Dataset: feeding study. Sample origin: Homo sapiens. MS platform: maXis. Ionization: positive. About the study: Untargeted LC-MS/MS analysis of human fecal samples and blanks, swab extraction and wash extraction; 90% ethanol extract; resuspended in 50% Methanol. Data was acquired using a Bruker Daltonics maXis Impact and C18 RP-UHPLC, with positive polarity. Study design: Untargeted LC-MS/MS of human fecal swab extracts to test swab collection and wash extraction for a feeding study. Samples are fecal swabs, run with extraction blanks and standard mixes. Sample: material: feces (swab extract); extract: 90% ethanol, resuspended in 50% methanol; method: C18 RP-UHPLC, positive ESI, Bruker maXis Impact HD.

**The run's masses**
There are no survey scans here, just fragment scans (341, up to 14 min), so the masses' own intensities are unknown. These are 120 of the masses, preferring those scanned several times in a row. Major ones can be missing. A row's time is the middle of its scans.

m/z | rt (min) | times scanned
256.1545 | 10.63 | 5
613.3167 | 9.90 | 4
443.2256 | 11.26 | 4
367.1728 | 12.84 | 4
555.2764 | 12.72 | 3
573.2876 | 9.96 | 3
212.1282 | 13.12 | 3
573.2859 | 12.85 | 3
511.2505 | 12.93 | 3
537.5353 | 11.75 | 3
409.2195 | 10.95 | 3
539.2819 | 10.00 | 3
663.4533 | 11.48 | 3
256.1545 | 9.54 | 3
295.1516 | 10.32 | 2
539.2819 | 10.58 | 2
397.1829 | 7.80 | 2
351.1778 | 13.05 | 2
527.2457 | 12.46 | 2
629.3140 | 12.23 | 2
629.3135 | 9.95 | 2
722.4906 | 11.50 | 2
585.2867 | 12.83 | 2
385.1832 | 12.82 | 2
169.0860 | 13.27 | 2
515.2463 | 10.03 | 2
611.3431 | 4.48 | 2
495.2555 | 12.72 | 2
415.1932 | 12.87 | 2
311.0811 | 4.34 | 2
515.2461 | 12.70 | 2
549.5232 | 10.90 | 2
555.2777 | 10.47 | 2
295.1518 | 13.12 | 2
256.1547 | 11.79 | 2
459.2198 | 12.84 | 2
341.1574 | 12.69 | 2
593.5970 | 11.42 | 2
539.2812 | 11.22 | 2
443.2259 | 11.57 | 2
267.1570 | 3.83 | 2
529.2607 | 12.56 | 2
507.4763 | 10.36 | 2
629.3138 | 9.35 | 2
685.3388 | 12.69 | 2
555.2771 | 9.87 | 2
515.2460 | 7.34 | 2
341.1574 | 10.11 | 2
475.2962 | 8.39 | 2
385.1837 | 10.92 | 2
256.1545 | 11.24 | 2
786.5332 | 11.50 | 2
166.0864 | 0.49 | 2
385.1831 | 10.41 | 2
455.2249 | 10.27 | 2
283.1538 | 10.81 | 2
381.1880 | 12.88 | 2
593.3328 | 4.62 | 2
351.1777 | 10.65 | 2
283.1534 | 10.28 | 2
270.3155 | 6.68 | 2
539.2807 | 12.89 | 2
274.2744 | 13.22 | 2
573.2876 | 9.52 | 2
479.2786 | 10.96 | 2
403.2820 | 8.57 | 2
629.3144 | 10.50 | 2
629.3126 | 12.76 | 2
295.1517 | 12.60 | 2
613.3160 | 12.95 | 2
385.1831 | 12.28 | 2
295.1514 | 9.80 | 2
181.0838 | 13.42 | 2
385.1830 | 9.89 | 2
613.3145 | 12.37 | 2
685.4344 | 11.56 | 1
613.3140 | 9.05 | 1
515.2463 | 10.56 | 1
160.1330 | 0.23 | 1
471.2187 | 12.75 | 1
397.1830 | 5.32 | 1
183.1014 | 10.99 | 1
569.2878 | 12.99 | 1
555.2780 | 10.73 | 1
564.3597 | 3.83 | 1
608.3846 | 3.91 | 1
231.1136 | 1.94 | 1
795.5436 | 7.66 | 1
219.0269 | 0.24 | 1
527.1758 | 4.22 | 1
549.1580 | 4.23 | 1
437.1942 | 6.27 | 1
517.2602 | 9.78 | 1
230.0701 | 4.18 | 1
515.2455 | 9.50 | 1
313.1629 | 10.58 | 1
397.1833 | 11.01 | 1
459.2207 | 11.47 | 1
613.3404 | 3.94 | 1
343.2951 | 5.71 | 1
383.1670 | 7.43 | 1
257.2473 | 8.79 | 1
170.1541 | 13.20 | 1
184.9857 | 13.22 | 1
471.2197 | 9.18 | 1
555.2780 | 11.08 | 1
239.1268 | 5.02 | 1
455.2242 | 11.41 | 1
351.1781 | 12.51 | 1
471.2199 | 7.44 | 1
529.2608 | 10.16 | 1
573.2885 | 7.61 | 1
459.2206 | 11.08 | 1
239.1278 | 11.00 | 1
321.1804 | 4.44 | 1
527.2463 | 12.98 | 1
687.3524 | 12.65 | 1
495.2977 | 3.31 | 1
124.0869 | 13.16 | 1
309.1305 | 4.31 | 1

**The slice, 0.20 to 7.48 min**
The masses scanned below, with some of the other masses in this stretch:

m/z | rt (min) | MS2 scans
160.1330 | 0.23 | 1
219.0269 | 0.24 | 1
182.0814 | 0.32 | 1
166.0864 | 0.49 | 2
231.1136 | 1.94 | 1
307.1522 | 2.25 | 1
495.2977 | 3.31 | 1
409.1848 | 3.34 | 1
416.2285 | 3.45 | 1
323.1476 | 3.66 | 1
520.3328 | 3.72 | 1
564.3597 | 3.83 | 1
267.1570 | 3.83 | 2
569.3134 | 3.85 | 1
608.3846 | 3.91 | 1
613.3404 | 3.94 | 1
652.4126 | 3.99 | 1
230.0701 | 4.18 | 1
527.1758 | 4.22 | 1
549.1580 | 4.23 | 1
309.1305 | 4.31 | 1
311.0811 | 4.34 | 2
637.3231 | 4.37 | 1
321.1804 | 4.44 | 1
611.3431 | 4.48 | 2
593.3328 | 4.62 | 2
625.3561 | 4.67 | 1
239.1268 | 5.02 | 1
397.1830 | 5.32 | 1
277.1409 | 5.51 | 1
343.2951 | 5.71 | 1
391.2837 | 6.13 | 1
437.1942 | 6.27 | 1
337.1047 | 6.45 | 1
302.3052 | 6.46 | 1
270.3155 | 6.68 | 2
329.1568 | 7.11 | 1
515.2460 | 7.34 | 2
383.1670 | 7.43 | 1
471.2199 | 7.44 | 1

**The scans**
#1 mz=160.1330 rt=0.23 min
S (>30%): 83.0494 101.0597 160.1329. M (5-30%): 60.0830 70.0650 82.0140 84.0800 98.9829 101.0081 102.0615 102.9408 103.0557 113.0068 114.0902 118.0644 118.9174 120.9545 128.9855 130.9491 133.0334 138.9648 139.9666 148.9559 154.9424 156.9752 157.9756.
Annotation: Composition C8H18NO2+; not identified further.

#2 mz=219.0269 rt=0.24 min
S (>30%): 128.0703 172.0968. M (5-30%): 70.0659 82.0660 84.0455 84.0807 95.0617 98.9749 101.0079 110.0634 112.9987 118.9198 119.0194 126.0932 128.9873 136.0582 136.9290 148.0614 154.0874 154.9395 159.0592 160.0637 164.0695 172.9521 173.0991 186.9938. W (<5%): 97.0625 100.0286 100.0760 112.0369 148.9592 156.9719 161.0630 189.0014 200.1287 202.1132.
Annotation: Low-mass fragments fit 84.0455 C4H6NO+, 70.0659 C4H8N+.

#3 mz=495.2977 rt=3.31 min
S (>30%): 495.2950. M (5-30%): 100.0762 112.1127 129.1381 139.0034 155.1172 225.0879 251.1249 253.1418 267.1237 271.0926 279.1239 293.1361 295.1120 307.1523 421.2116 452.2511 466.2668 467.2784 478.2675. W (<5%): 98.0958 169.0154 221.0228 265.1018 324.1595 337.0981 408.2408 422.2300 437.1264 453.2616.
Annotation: Ion C28H39N4O4+, likely [M+H]+ of C28H38N4O4; structure open. A better scan would help confirm this.
Assigned peaks: 98.0958 C6H12N+; 100.0762 C5H10NO+; 112.1127 C7H14N+; 129.1381 C7H17N2+; 155.1172 C8H15N2O+; 225.0879 C10H13N2O4+; 253.1418 C14H21O4+; 265.1018 C21H13+; 279.1239 C16H15N4O+; 324.1595 C20H22NO3+; 421.2116 C25H29N2O4+ loss of C3H10N2; 422.2300 C26H32NO4+ loss of C2H7N3; 452.2511 C26H34N3O4+ loss of C2H5N; 466.2668 C27H36N3O4+ loss of CH3N; 478.2675 C28H36N3O4+ loss of NH3; 495.2950 C28H39N4O4+ precursor

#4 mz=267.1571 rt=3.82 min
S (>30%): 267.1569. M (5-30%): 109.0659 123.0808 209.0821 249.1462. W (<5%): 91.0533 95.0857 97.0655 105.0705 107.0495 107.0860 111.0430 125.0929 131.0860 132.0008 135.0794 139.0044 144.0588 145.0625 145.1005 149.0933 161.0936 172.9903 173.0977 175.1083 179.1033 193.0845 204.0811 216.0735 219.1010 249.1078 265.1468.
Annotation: Ion formula probably C15H23O4+.
Assigned peaks: 91.0533 C7H7+; 95.0857 C7H11+; 97.0655 C6H9O+; 105.0705 C8H9+; 107.0495 C7H7O+; 107.0860 C8H11+; 109.0659 C7H9O+; 111.0430 C6H7O2+; 131.0860 C10H11+; 135.0794 C9H11O+; 145.1005 C11H13+; 173.0977 C12H13O+; 219.1010 C13H15O3+; 249.1462 C15H21O3+ loss of H2O; 267.1569 C15H23O4+ precursor

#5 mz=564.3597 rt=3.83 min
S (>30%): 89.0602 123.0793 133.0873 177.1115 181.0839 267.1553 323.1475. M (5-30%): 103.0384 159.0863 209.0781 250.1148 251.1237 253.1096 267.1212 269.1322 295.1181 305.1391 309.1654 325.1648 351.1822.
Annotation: Likely dodecaethylene glycol, OCCOCCOCCOCCOCCOCCOCCOCCOCCOCCOCCOCCO (C24H50O13, [M+NH4]+). A better scan would help confirm this.
Chance of each structure for C24H50O13 [M+NH4]+: dodecaethylene glycol, OCCOCCOCCOCCOCCOCCOCCOCCOCCOCCOCCOCCO, p=0.76; other, p=0.24
Assigned peaks: 89.0602 C4H9O2+ from *CCOCCO; 103.0384 C4H7O3+; 133.0873 C6H13O3+ from *CCOCCOCCO; 177.1115 C8H17O4+ from *CCOCCOCCOCCO; 269.1322 C21H17+; 295.1181 C15H19O6+; 305.1391 C17H21O5+

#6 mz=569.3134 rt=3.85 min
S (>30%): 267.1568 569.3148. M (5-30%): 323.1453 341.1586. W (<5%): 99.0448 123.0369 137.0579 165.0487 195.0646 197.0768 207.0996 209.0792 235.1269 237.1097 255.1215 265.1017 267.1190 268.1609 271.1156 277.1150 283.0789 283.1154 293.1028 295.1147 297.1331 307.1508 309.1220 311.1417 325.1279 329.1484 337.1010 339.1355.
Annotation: Comes out with scan 5, and the two masses fit one molecule, C24H50O13, as [M+NH4]+ there and [M+Na]+ here. Likely dodecaethylene glycol, OCCOCCOCCOCCOCCOCCOCCOCCOCCOCCOCCOCCO (C24H50O13, [M+Na]+). This ion alone may not settle the call.
Assigned peaks: 99.0448 C5H7O2+; 293.1028 C15H17O6+; 337.1010 C9H21O13+; 569.3148 C24H50NaO13+ precursor

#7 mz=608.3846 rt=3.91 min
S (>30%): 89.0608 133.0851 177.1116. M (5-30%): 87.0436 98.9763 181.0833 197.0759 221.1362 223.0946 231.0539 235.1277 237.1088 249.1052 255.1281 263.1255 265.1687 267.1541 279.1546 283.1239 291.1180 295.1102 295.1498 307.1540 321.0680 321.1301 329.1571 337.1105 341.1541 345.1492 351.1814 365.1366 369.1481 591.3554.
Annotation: Likely HO-PEG13-OH, OCCOCCOCCOCCOCCOCCOCCOCCOCCOCCOCCOCCOCCO (C26H54O14, [M+NH4]+).
Chance of each structure for C26H54O14 [M+NH4]+: HO-PEG13-OH, OCCOCCOCCOCCOCCOCCOCCOCCOCCOCCOCCOCCOCCO, p=0.87; other, p=0.13
Assigned peaks: 87.0436 C4H7O2+; 89.0608 C4H9O2+ from *CCOCCO; 133.0851 C6H13O3+ from *CCOCCOCCO; 177.1116 C8H17O4+ from *CCOCCOCCOCCO; 221.1362 C10H21O5+ from *CCOCCOCCOCCOCCO; 263.1255 C15H19O4+; 307.1540 C17H23O5+; 591.3554 C26H55O14+ loss of NH3

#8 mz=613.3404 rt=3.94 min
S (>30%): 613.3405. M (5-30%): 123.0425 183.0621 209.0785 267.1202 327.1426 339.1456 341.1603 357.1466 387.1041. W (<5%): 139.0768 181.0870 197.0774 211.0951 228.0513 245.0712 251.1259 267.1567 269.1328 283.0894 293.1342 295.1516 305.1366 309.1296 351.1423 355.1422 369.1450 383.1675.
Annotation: Elutes with scan 7, and together they fit one molecule, C26H54O14, as [M+NH4]+ there and [M+Na]+ here. Likely HO-PEG13-OH, OCCOCCOCCOCCOCCOCCOCCOCCOCCOCCOCCOCCOCCO (C26H54O14, [M+Na]+). This ion alone may not settle the call.
Assigned peaks: 139.0768 C8H11O2+; 613.3405 C26H54NaO14+ precursor

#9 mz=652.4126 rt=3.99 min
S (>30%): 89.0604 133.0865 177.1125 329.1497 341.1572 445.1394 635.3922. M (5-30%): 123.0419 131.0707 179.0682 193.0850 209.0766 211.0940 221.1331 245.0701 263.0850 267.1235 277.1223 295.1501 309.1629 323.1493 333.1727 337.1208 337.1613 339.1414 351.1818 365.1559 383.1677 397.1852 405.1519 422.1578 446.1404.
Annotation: Ion formula probably C28H62NO15+.
Assigned peaks: 89.0604 C4H9O2+; 131.0707 C6H11O3+; 133.0865 C6H13O3+; 177.1125 C8H17O4+; 221.1331 C17H17+; 277.1223 C19H17O2+; 309.1629 C24H21+; 323.1493 C17H23O6+; 351.1818 C19H27O6+

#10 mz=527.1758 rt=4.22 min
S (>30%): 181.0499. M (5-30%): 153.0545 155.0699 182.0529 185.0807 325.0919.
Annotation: Tentatively COc1cc(C(=O)OCC2OC(Oc3cc(OC)c(OC)c(OC)c3)C(O)C(O)C2O)cc(OC)c1O or a related isomer (C24H30O13, [M+H]+).
Chance of each structure for C24H30O13 [M+H]+: COc1cc(C(=O)OCC2OC(Oc3cc(OC)c(OC)c(OC)c3)C(O)C(O)C2O)cc(OC)c1O, p=0.12; COc1cc(OC)c(OC2OC(COC(=O)c3cc(OC)c(O)c(OC)c3)C(O)C(O)C2O)c(OC)c1 (in silico), p=0.04; other, p=0.84
Assigned peaks: 153.0545 C8H9O3+; 155.0699 C8H11O3+; 181.0499 C9H9O4+; 185.0807 C9H13O4+; 325.0919 C15H17O8+

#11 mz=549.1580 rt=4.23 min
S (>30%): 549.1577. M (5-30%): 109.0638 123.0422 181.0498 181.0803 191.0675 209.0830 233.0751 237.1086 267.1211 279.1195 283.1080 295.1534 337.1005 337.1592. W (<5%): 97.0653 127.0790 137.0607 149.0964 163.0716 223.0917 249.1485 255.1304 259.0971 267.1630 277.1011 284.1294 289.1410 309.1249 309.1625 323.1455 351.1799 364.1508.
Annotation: Comes out with scan 10, and the two masses fit one molecule, C24H30O13, as [M+H]+ there and [M+Na]+ here. The ion is then C24H30NaO13+.
Assigned peaks: 97.0653 C6H9O+; 149.0964 C10H13O+; 163.0716 C8H12NaO2+; 181.0498 C9H9O4+; 191.0675 C9H12NaO3+; 259.0971 C15H15O4+; 337.1005 C9H21O13+; 549.1577 C24H30NaO13+ precursor

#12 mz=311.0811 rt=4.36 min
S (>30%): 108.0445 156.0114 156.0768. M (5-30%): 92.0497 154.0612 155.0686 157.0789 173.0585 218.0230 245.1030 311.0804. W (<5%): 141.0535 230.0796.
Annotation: Likely Sulfadimethoxine, COc1cc(NS(=O)(=O)c2ccc(N)cc2)nc(OC)n1 (C12H14N4O4S, [M+H]+). Likely class: Benzene and substituted derivatives.
Chance of each structure for C12H14N4O4S [M+H]+: Sulfadimethoxine, COc1cc(NS(=O)(=O)c2ccc(N)cc2)nc(OC)n1, p=0.79; sulphamoprine, COc1cc(OC)nc(NS(=O)(=O)c2ccc(N)cc2)n1, p=0.09; Sulfadoxine, COc1ncnc(NS(=O)(=O)c2ccc(N)cc2)c1OC, p=0.05; other, p=0.07
Assigned peaks: 92.0497 C6H6N+ from *c1ccc(N)cc1; 108.0445 C6H6NO+; 154.0612 C6H8N3O2+ from *Nc1cc(OC)nc(OC)n1; 156.0114 C6H6NO2S+ from *S(=O)(=O)c1ccc(N)cc1; 156.0768 C6H10N3O2+ from *Nc1cc(OC)nc(OC)n1; 218.0230 C6H8N3O4S+ from *S(=O)(=O)Nc1cc(OC)nc(OC)n1; 245.1030 C12H13N4O2+ loss of H2O2S; 311.0804 C12H15N4O4S+ precursor

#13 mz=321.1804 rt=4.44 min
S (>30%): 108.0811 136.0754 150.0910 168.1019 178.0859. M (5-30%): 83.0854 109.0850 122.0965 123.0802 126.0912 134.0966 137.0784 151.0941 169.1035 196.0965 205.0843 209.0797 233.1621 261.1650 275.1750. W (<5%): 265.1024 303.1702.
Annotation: Ion C17H25N2O4+, likely [M+H]+ of C17H24N2O4; structure open.
Assigned peaks: 83.0854 C6H11+; 108.0811 C7H10N+; 122.0965 C8H12N+; 126.0912 C7H12NO+; 134.0966 C9H12N+; 136.0754 C8H10NO+; 150.0910 C9H12NO+; 168.1019 C9H14NO2+; 178.0859 C10H12NO2+; 196.0965 C10H14NO3+; 205.0843 C12H13O3+; 275.1750 C16H23N2O2+ loss of CH2O2; 303.1702 C17H23N2O3+ loss of H2O

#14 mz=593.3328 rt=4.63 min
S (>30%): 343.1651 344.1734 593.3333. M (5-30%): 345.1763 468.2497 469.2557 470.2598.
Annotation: Ion C33H45N4O6+, likely [M+H]+ of C33H44N4O6; structure open. Likely class: Tetrapyrroles and derivatives.
Chance of each structure for C33H44N4O6 [M+H]+: CCC1=C(C)C(=O)NC1CC1=NC(=Cc2[nH]c(CC3NC(=O)C(CC)C3C)c(C)c2CCC(=O)O)C(CCC(=O)O)=C1C (in silico), p=0.12; CCC=C(C)C(Cc1[nH]c(C=C2N=C(CC3NC(=O)C(C)=C3CC)C(C)=C2CCC(=O)O)c(CCC(=O)O)c1C)NC=O, p=0.04; other, p=0.84
Assigned peaks: 343.1651 C19H23N2O4+; 469.2557 C28H37O6+; 593.3333 C33H45N4O6+ precursor

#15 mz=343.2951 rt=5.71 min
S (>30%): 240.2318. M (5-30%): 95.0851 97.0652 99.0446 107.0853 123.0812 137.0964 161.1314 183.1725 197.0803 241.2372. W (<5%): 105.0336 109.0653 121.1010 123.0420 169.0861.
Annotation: Ion formula probably C19H39N2O3+.
Assigned peaks: 95.0851 C7H11+; 97.0652 C6H9O+; 99.0446 C5H7O2+; 105.0336 C7H5O+; 107.0853 C8H11+; 109.0653 C7H9O+; 161.1314 C12H17+; 169.0861 C9H13O3+; 183.1725 C12H23O+; 240.2318 C15H30NO+

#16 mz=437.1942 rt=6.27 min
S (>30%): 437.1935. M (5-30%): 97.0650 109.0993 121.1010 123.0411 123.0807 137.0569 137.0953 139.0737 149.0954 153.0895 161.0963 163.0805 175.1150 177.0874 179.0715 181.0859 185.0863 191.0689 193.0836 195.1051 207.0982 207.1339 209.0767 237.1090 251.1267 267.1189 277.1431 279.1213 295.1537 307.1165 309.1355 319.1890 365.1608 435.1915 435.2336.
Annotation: Ion formula probably C24H30NaO6+. A better scan would help confirm this.
Assigned peaks: 97.0650 C6H9O+; 161.0963 C11H13O+; 207.0982 C10H16NaO3+; 207.1339 C11H20NaO2+; 309.1355 C16H21O6+

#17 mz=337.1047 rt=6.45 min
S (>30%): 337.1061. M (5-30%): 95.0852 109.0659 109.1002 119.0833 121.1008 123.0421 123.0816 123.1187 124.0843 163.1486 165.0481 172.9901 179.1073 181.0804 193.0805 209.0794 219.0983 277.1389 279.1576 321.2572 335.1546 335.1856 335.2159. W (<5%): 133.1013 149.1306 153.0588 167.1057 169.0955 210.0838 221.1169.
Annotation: Composition C18H18NaO5+; not identified further. A better scan would help confirm this.

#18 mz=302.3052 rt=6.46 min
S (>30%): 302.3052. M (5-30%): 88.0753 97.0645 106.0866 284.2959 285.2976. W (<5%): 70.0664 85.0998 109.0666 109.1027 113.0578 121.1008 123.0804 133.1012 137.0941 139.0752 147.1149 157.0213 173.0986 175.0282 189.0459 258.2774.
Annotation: Ion C18H40NO2+, likely [M+H]+ of C18H39NO2; structure open.
Chance of each structure: 2,2'-(Tetradecylimino)diethanol, CCCCCCCCCCCCCCN(CCO)CCO as [M+H]+, p=0.06; stearic acid, CCCCCCCCCCCCCCCCCC(=O)O as [M+NH4]+, p=0.05; other, p=0.89
Assigned peaks: 70.0664 C4H8N+; 85.0998 C6H13+; 88.0753 C4H10NO+; 97.0645 C6H9O+; 106.0866 C4H12NO2+; 109.1027 C8H13+; 258.2774 C16H36NO+ loss of C2H4O; 284.2959 C18H38NO+ loss of H2O; 302.3052 C18H40NO2+ precursor

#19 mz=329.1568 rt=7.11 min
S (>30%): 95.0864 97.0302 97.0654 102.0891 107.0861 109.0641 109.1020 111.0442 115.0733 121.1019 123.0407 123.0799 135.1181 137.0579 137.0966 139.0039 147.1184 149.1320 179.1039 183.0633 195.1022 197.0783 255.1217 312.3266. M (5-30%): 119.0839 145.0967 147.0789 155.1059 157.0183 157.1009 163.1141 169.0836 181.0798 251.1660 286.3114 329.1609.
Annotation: Low-mass fragments fit 135.1181 C10H15+, 109.1020 C8H13+, 107.0861 C8H11+, 95.0864 C7H11+.

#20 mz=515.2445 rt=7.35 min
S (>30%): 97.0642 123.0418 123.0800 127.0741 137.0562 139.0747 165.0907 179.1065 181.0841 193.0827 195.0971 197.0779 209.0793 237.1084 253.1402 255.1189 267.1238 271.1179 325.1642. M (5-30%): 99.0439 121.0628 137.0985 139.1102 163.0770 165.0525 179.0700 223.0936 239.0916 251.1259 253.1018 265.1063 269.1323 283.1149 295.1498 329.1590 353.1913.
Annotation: Ion formula probably C21H35N6O9+. The call may need more than this one scan.
Assigned peaks: 97.0642 C6H9O+; 99.0439 C5H7O2+; 139.0747 C8H11O2+; 163.0770 C10H11O2+; 165.0907 C10H13O2+; 179.1065 C11H15O2+

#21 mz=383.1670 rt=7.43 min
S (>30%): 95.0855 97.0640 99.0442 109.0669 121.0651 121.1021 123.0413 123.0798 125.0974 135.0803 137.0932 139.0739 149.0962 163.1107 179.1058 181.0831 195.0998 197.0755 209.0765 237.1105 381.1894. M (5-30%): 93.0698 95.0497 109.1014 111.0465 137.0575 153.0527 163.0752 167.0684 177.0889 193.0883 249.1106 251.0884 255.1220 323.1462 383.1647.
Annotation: Ion formula probably C19H27O8+. A better scan would help confirm this.
Assigned peaks: 93.0698 C7H9+; 95.0497 C6H7O+; 95.0855 C7H11+; 97.0640 C6H9O+; 99.0442 C5H7O2+; 109.1014 C8H13+; 125.0974 C8H13O+; 135.0803 C9H11O+; 139.0739 C8H11O2+; 149.0962 C10H13O+; 163.0752 C10H11O2+; 163.1107 C11H15O+; 179.1058 C11H15O2+; 249.1106 C14H17O4+; 323.1462 C17H23O6+ loss of C2H4O2

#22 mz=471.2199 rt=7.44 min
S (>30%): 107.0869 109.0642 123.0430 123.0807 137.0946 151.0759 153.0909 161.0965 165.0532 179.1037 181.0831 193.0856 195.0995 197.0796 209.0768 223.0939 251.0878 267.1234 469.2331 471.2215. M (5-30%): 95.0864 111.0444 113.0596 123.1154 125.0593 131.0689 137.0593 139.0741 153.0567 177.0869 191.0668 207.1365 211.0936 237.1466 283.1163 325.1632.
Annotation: Losses from the precursor: C6H10O4 to 325.1632. Low-mass fragments fit 107.0869 C8H11+, 95.0864 C7H11+. Formula candidates: C21H36NaO10+ 0.13.

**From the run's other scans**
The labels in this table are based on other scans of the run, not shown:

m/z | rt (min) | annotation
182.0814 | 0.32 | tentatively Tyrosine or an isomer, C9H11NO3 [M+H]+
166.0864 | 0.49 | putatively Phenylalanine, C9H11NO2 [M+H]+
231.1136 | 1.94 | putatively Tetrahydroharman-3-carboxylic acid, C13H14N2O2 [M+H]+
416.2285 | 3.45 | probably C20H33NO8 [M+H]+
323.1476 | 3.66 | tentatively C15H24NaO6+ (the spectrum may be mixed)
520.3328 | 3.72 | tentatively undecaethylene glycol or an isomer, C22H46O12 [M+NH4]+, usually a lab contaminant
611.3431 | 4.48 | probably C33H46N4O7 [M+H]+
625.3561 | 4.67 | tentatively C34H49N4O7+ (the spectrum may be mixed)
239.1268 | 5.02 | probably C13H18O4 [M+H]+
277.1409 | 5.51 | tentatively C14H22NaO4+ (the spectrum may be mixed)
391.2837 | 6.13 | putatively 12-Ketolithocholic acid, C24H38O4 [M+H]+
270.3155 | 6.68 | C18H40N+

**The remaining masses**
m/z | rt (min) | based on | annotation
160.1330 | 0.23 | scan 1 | probably C8H18NO2+
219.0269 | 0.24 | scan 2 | unlabelled
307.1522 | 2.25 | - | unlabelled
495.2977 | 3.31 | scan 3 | probably C28H38N4O4 [M+H]+
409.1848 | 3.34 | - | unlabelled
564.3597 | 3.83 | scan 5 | likely dodecaethylene glycol, C24H50O13 [M+NH4]+, usually a lab contaminant
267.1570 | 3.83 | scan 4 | tentatively C15H23O4+
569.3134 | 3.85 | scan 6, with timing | probably [M+Na]+ of the molecule that gives 564.3597 (likely dodecaethylene glycol), usually a lab contaminant
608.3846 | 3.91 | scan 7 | likely HO-PEG13-OH, C26H54O14 [M+NH4]+, usually a lab contaminant
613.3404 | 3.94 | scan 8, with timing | probably [M+Na]+ of the molecule that gives 608.3846 (likely HO-PEG13-OH), usually a lab contaminant
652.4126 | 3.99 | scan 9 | tentatively C28H62NO15+
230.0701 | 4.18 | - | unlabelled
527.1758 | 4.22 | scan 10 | tentatively COc1cc(C(=O)OCC2OC(Oc3cc(OC)c(OC)c(OC)c3)C(O)C(O)C2O)cc(OC)c1O or an isomer, C24H30O13 [M+H]+
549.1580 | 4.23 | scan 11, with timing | probably [M+Na]+ of the molecule that gives 527.1758 (C24H30O13)
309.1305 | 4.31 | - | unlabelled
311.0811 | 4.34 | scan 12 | likely Sulfadimethoxine, C12H14N4O4S [M+H]+, often an added standard
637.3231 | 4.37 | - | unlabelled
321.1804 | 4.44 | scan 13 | probably C17H24N2O4 [M+H]+
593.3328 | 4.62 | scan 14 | probably C33H44N4O6 [M+H]+
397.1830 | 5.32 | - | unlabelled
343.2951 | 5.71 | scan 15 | tentatively C19H39N2O3+
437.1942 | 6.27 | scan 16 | tentatively C24H30NaO6+
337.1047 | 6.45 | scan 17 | probably C18H18NaO5+
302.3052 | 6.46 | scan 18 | probably C18H39NO2 [M+H]+
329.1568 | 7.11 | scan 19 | unlabelled
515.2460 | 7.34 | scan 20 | tentatively C21H35N6O9+
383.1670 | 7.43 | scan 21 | tentatively C19H27O8+
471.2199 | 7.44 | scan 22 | unlabelled

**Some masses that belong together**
- At 3.83 min, 2 masses probably come from one molecule, likely dodecaethylene glycol (C24H50O13), usually a lab contaminant: 564.3597 [M+NH4]+ and 569.3134 [M+Na]+.
- At 3.91 min, 2 masses probably come from one molecule, likely HO-PEG13-OH (C26H54O14), usually a lab contaminant: 608.3846 [M+NH4]+ and 613.3404 [M+Na]+.
- At 4.22 min, 2 masses probably come from one molecule, tentatively COc1cc(C(=O)OCC2OC(Oc3cc(OC)c(OC)c(OC)c3)C(O)C(O)C2O)cc(OC)c1O or an isomer (C24H30O13): 527.1758 [M+H]+ and 549.1580 [M+Na]+.